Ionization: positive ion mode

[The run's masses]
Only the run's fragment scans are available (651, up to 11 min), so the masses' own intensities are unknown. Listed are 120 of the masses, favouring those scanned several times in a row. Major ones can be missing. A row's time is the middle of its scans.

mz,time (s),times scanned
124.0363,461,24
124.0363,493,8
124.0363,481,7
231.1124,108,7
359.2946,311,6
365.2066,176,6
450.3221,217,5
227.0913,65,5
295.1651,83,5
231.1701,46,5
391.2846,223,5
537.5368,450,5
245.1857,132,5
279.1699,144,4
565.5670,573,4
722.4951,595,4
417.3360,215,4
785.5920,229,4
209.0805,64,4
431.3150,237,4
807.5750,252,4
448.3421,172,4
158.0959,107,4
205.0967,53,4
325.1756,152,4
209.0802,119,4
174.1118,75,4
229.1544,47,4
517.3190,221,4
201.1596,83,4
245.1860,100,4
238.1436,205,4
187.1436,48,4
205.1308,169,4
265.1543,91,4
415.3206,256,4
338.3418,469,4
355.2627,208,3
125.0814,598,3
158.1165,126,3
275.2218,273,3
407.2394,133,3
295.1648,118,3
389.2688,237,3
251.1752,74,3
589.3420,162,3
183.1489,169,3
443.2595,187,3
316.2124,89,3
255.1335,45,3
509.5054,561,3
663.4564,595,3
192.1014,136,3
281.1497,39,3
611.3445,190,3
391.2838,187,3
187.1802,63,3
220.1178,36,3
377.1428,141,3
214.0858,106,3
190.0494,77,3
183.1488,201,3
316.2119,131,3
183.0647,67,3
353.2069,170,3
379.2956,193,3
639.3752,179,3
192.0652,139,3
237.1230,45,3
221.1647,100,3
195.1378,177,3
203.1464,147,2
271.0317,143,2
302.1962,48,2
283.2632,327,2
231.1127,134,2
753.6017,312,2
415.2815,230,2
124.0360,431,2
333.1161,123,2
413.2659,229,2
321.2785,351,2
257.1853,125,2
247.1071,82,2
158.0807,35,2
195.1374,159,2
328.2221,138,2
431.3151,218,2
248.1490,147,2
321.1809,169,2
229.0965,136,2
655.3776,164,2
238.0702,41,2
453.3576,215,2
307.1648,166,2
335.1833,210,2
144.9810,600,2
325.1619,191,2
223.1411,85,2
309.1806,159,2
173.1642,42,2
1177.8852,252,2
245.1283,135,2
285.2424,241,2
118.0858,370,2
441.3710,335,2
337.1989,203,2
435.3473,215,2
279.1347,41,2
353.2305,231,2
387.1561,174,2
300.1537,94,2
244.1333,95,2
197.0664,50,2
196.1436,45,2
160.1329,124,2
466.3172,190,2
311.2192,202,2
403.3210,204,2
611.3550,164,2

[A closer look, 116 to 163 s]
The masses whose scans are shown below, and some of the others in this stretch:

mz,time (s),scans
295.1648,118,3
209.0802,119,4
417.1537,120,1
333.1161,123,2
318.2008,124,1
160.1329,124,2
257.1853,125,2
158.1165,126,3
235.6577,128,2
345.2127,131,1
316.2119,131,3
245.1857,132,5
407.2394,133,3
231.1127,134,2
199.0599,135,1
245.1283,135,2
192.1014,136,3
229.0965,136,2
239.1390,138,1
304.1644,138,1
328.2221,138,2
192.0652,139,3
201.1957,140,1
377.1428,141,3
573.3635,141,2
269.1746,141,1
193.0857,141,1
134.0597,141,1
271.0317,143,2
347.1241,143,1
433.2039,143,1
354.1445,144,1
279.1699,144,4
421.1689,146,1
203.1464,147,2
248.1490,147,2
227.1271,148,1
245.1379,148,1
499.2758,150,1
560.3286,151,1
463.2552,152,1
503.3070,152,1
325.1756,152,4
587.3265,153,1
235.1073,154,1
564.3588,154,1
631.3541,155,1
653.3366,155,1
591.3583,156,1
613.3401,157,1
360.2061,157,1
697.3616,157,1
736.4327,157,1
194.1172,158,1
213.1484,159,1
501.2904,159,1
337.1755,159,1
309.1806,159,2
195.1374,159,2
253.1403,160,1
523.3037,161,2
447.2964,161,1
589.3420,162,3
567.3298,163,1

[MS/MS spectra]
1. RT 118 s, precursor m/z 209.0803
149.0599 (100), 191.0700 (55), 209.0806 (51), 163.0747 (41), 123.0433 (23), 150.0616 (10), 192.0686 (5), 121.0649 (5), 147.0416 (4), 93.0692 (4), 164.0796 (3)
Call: Assigned ions: 191.0700 C11H11O3+, 163.0747 C10H11O2+, 149.0599 C9H9O2+, 123.0433 C7H7O2+. The ion is C11H13O4+.

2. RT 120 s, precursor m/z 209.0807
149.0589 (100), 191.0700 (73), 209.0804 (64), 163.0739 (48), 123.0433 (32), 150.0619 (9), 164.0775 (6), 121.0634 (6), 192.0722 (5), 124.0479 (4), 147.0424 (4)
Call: Assigned ions: 191.0700 C11H11O3+, 149.0589 C9H9O2+, 123.0433 C7H7O2+. The ion is C11H13O4+.

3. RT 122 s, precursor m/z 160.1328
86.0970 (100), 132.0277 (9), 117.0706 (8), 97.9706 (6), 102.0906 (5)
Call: The ion is C8H18NO2+. Likely class: Carboxylic acids and derivatives.

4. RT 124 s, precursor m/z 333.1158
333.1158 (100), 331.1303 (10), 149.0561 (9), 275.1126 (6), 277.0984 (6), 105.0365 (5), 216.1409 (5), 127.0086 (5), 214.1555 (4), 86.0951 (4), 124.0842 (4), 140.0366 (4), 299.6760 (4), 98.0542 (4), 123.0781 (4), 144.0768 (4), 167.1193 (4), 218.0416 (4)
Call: Unknown.

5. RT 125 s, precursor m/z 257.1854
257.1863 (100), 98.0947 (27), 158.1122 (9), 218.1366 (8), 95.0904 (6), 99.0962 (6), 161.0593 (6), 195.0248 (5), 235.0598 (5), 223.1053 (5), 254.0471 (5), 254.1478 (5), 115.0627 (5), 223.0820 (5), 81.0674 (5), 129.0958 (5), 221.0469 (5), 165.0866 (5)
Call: Ion formula probably C13H25N2O3+.

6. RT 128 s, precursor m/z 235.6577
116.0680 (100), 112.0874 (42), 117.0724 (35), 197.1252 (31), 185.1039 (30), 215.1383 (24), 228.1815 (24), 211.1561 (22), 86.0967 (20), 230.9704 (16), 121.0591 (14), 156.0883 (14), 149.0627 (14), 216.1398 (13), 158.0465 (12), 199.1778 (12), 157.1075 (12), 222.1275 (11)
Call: Unknown.

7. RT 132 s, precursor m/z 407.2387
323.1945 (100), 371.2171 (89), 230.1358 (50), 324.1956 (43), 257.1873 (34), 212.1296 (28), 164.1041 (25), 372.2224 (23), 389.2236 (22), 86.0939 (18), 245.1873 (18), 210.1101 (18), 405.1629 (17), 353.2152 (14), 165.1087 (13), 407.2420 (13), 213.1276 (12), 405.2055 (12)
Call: Losses from the precursor: 2 H2O to 371.2171, C6H10O5 to 245.1873.

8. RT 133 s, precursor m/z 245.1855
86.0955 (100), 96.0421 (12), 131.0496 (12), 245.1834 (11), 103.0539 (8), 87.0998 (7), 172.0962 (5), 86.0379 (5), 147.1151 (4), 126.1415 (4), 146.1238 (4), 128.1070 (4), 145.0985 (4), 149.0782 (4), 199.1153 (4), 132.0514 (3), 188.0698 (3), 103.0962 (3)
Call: Ion C12H25N2O3+, likely [M+H]+ of C12H24N2O3; structure open. Likely class: Carboxylic acids and derivatives.
Ranked candidates for C12H24N2O3 [M+H]+: 0.08 Leucylleucine, CC(C)CC(N)C(=O)NC(CC(C)C)C(=O)O; 0.05 H-Leu-Ile-OH, CCC(C)C(NC(=O)C(N)CC(C)C)C(=O)O; 0.87 something else

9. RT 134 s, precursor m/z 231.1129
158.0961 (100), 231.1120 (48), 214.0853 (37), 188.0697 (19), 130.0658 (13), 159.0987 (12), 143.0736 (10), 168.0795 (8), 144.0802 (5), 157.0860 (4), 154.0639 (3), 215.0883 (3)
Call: Level 2: Tetrahydroharman-3-carboxylic acid | C13H14N2O2 | [M+H]+ | CC1NC(C(=O)O)Cc2c1[nH]c1ccccc21 Stereochemistry is not determined.

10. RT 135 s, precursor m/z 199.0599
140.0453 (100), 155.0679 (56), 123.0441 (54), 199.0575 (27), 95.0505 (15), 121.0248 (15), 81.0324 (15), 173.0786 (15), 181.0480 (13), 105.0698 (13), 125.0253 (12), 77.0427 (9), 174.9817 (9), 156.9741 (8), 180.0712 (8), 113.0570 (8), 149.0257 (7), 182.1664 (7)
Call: Ion formula probably C9H11O5+. This spectrum alone may not be enough to confirm it.

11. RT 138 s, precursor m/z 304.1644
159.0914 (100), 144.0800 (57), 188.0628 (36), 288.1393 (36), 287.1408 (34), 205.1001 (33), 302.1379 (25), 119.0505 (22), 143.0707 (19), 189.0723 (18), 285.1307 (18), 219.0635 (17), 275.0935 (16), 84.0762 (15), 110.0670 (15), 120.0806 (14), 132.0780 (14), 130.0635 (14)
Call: Fragments: 159.0914 C10H11N2+, 144.0800 C10H10N+, 143.0707 C7H11O3+, 120.0806 C8H10N+. Ion C16H22N3O3+, likely [M+H]+ of C16H21N3O3; structure open.

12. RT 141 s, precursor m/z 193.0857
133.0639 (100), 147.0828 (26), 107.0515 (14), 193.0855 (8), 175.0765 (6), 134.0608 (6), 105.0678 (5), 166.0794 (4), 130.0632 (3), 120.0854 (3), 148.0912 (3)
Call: Losses from the precursor: C2H4O2 to 133.0639. Ion formula probably C11H13O3+. This ion alone may not settle the call.

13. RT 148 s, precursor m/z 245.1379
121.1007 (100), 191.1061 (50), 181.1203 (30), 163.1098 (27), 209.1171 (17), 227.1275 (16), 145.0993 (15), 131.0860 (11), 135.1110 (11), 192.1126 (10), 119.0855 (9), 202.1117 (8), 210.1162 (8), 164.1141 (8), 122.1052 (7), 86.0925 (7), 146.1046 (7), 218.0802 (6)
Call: The ion is C12H21O5+. This ion alone may not settle the call.

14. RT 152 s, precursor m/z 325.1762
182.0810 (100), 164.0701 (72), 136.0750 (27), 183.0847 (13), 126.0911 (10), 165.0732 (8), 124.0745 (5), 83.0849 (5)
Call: Ion formula probably C16H25N2O5+. A better scan would help confirm this.

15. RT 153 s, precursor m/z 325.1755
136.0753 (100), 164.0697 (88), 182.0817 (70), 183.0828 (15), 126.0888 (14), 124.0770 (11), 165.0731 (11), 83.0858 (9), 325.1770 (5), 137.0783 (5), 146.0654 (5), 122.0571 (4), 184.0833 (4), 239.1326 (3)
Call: Ion C16H25N2O5+, likely [M+H]+ of C16H24N2O5; structure open. A better scan would help confirm this.

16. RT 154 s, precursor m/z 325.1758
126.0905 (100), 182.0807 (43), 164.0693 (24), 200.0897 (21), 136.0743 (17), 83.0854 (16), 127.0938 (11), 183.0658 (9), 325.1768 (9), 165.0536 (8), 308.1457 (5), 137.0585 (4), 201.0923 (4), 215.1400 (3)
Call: Ion C16H25N2O5+, likely [M+H]+ of C16H24N2O5; structure open. A better scan would help confirm this.

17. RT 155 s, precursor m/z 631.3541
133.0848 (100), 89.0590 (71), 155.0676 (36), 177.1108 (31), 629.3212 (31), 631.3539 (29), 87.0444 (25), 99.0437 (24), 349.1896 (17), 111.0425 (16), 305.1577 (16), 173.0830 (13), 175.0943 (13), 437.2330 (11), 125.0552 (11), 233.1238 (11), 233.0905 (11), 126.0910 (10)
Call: Ion formula probably C28H55O15+. This ion alone may not settle the call.

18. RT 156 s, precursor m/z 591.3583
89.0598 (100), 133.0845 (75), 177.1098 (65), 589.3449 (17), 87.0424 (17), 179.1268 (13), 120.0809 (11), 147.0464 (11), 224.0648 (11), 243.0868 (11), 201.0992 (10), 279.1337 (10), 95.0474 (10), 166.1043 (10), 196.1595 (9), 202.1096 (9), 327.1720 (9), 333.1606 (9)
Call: Small ions: 120.0809 C8H10N+, 89.0598 C4H9O2+. Often a marker: 89.0598 (polyethylene glycol unit); isomers are possible.

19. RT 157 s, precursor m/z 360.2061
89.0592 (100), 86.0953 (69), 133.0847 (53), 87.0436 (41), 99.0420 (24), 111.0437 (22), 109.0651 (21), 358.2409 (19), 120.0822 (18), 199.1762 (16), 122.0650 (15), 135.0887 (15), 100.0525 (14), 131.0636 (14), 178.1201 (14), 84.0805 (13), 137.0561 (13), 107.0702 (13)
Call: Small ions: 109.0651 C7H9O+, 107.0702 C4H11O3+, 89.0592 C4H9O2+, 87.0436 C4H7O2+, 84.0805 C5H10N+. Often a marker: 89.0592 (polyethylene glycol unit); isomers are possible.

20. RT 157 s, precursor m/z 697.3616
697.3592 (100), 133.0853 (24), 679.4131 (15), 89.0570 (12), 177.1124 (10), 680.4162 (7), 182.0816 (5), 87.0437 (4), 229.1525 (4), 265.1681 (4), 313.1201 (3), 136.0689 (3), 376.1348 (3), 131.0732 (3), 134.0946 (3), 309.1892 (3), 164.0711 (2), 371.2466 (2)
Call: Peaks explained: 313.1201 C22H17O2+, 309.1892 C14H29O7+, 177.1124 C8H17O4+, 133.0853 C6H13O3+, 87.0437 C4H7O2+. Ion formula probably C32H57O16+.

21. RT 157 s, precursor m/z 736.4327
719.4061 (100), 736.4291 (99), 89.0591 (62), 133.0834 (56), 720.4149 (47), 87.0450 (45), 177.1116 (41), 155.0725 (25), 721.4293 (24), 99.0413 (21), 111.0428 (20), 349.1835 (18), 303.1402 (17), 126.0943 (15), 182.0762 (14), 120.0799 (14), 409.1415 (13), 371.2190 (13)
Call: Losses from the precursor: NH3 to 719.4061. Small ions: 120.0799 C8H10N+, 89.0591 C4H9O2+. Often a marker: 89.0591 (polyethylene glycol unit); isomers are possible.

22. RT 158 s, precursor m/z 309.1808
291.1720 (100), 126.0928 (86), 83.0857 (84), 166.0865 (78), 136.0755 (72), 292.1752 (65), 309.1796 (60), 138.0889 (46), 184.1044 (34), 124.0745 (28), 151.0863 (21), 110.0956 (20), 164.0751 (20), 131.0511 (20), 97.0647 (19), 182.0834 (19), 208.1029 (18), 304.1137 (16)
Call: Ion formula probably C16H25N2O4+.

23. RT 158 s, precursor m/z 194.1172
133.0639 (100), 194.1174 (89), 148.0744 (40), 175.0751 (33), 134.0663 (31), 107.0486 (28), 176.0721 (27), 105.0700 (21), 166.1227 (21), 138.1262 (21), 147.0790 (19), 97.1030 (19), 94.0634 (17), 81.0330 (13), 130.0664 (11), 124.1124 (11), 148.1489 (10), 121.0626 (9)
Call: Losses from the precursor: CO to 166.1227, C2H6O to 148.0744. Ion C11H16NO2+, likely [M+H]+ of C11H15NO2; structure open.

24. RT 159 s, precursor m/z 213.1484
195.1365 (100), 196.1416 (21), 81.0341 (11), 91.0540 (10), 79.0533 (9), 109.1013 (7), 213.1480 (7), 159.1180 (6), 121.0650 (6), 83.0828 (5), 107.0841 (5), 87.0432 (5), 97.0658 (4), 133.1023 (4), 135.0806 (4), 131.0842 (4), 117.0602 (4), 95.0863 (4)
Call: Losses from the precursor: H2O to 195.1365. Assigned product ions: 195.1365 C12H19O2+, 91.0540 C7H7+, 81.0341 C5H5O+, 79.0533 C6H7+. Ion C12H21O3+, likely [M+H]+ of C12H20O3; structure open.

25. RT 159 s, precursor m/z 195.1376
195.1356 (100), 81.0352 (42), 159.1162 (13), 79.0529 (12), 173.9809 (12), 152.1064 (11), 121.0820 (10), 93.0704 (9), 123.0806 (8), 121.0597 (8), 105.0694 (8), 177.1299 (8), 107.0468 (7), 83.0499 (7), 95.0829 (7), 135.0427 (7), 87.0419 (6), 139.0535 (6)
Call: Losses from the precursor: 2 H2O to 159.1162. Small ions: 123.0806 C8H11O+, 105.0694 C8H9+, 93.0704 C7H9+.

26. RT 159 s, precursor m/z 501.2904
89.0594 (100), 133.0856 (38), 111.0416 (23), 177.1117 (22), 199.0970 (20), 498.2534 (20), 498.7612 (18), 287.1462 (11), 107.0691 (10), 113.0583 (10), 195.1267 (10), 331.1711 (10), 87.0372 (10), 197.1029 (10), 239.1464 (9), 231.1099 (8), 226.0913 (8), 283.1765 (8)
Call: Ion formula probably C22H45O12+. A better scan would help confirm this.

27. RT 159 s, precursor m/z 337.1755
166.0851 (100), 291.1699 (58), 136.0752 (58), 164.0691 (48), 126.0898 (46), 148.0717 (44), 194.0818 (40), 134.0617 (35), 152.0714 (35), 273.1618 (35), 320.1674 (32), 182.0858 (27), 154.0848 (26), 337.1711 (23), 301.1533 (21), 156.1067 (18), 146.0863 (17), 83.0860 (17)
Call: Losses from the precursor: 2 H2O to 301.1533, CH2O2 to 291.1699. Ion C17H25N2O5+, likely [M+H]+ of C17H24N2O5; structure open.

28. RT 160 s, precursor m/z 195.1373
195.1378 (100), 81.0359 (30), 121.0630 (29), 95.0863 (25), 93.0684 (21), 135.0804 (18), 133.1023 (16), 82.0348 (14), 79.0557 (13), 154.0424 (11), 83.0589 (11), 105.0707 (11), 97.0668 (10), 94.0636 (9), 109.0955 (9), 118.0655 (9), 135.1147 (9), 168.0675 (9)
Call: Ion formula probably C12H19O2+.

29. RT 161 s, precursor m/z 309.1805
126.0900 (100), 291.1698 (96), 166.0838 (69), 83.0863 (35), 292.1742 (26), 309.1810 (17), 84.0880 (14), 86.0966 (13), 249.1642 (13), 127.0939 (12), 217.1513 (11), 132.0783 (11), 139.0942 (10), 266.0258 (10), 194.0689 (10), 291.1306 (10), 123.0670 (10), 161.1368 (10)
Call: Losses from the precursor: H2O to 291.1698. Fragments: 291.1698 C16H23N2O3+, 86.0966 C5H12N+, 83.0863 C6H11+. Ion formula probably C16H25N2O4+.

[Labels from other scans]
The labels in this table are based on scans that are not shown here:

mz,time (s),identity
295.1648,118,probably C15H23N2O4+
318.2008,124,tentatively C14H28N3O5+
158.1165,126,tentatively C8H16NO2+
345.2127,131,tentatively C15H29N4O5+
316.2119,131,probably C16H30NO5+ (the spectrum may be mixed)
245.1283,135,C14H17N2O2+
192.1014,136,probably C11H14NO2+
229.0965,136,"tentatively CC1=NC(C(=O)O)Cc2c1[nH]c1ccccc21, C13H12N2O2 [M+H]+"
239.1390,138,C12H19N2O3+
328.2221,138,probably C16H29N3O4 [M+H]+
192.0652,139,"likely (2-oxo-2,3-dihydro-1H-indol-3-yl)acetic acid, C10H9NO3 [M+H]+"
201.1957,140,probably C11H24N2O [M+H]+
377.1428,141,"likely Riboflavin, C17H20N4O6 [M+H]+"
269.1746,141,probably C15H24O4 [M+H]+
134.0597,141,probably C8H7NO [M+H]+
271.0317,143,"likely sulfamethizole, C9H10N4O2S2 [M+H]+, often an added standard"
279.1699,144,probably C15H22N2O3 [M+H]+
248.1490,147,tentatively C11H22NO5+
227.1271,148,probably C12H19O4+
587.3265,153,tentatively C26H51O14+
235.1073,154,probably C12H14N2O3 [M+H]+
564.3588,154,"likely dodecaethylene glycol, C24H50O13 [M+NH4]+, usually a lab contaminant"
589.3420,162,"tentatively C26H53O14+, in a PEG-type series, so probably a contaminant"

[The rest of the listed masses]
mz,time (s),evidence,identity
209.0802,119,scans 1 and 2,C11H13O4+
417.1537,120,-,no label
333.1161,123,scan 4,no label
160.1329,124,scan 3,C8H18NO2+
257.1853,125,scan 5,tentatively C13H25N2O3+
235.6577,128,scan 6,no label
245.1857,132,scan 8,probably C12H24N2O3 [M+H]+
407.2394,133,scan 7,no label
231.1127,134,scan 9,"putatively Tetrahydroharman-3-carboxylic acid, C13H14N2O2 [M+H]+"
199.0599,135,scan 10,tentatively C9H11O5+
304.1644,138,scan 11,probably C16H21N3O3 [M+H]+
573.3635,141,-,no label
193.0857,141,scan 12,tentatively C11H13O3+
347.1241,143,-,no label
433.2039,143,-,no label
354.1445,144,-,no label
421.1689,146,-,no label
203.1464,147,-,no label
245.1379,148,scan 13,probably C12H21O5+
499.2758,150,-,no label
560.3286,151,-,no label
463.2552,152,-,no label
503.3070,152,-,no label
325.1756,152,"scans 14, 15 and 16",probably C16H24N2O5 [M+H]+
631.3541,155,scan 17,tentatively C28H55O15+
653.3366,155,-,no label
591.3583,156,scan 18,no label
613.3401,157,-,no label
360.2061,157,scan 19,no label
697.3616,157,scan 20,tentatively C32H57O16+
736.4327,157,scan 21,no label
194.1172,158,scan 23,probably C11H15NO2 [M+H]+
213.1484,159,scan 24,probably C12H20O3 [M+H]+
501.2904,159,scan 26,"tentatively C22H45O12+, in a PEG-type series, so probably a contaminant"
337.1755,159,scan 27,probably C17H24N2O5 [M+H]+
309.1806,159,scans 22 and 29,tentatively C16H25N2O4+
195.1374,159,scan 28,tentatively C12H19O2+
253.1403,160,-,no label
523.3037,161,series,"probably a PEG-type polymer or detergent, in a series 44.026 Da apart in neutral mass"
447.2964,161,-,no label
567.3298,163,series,"probably a PEG-type polymer or detergent, in a series 44.026 Da apart in neutral mass"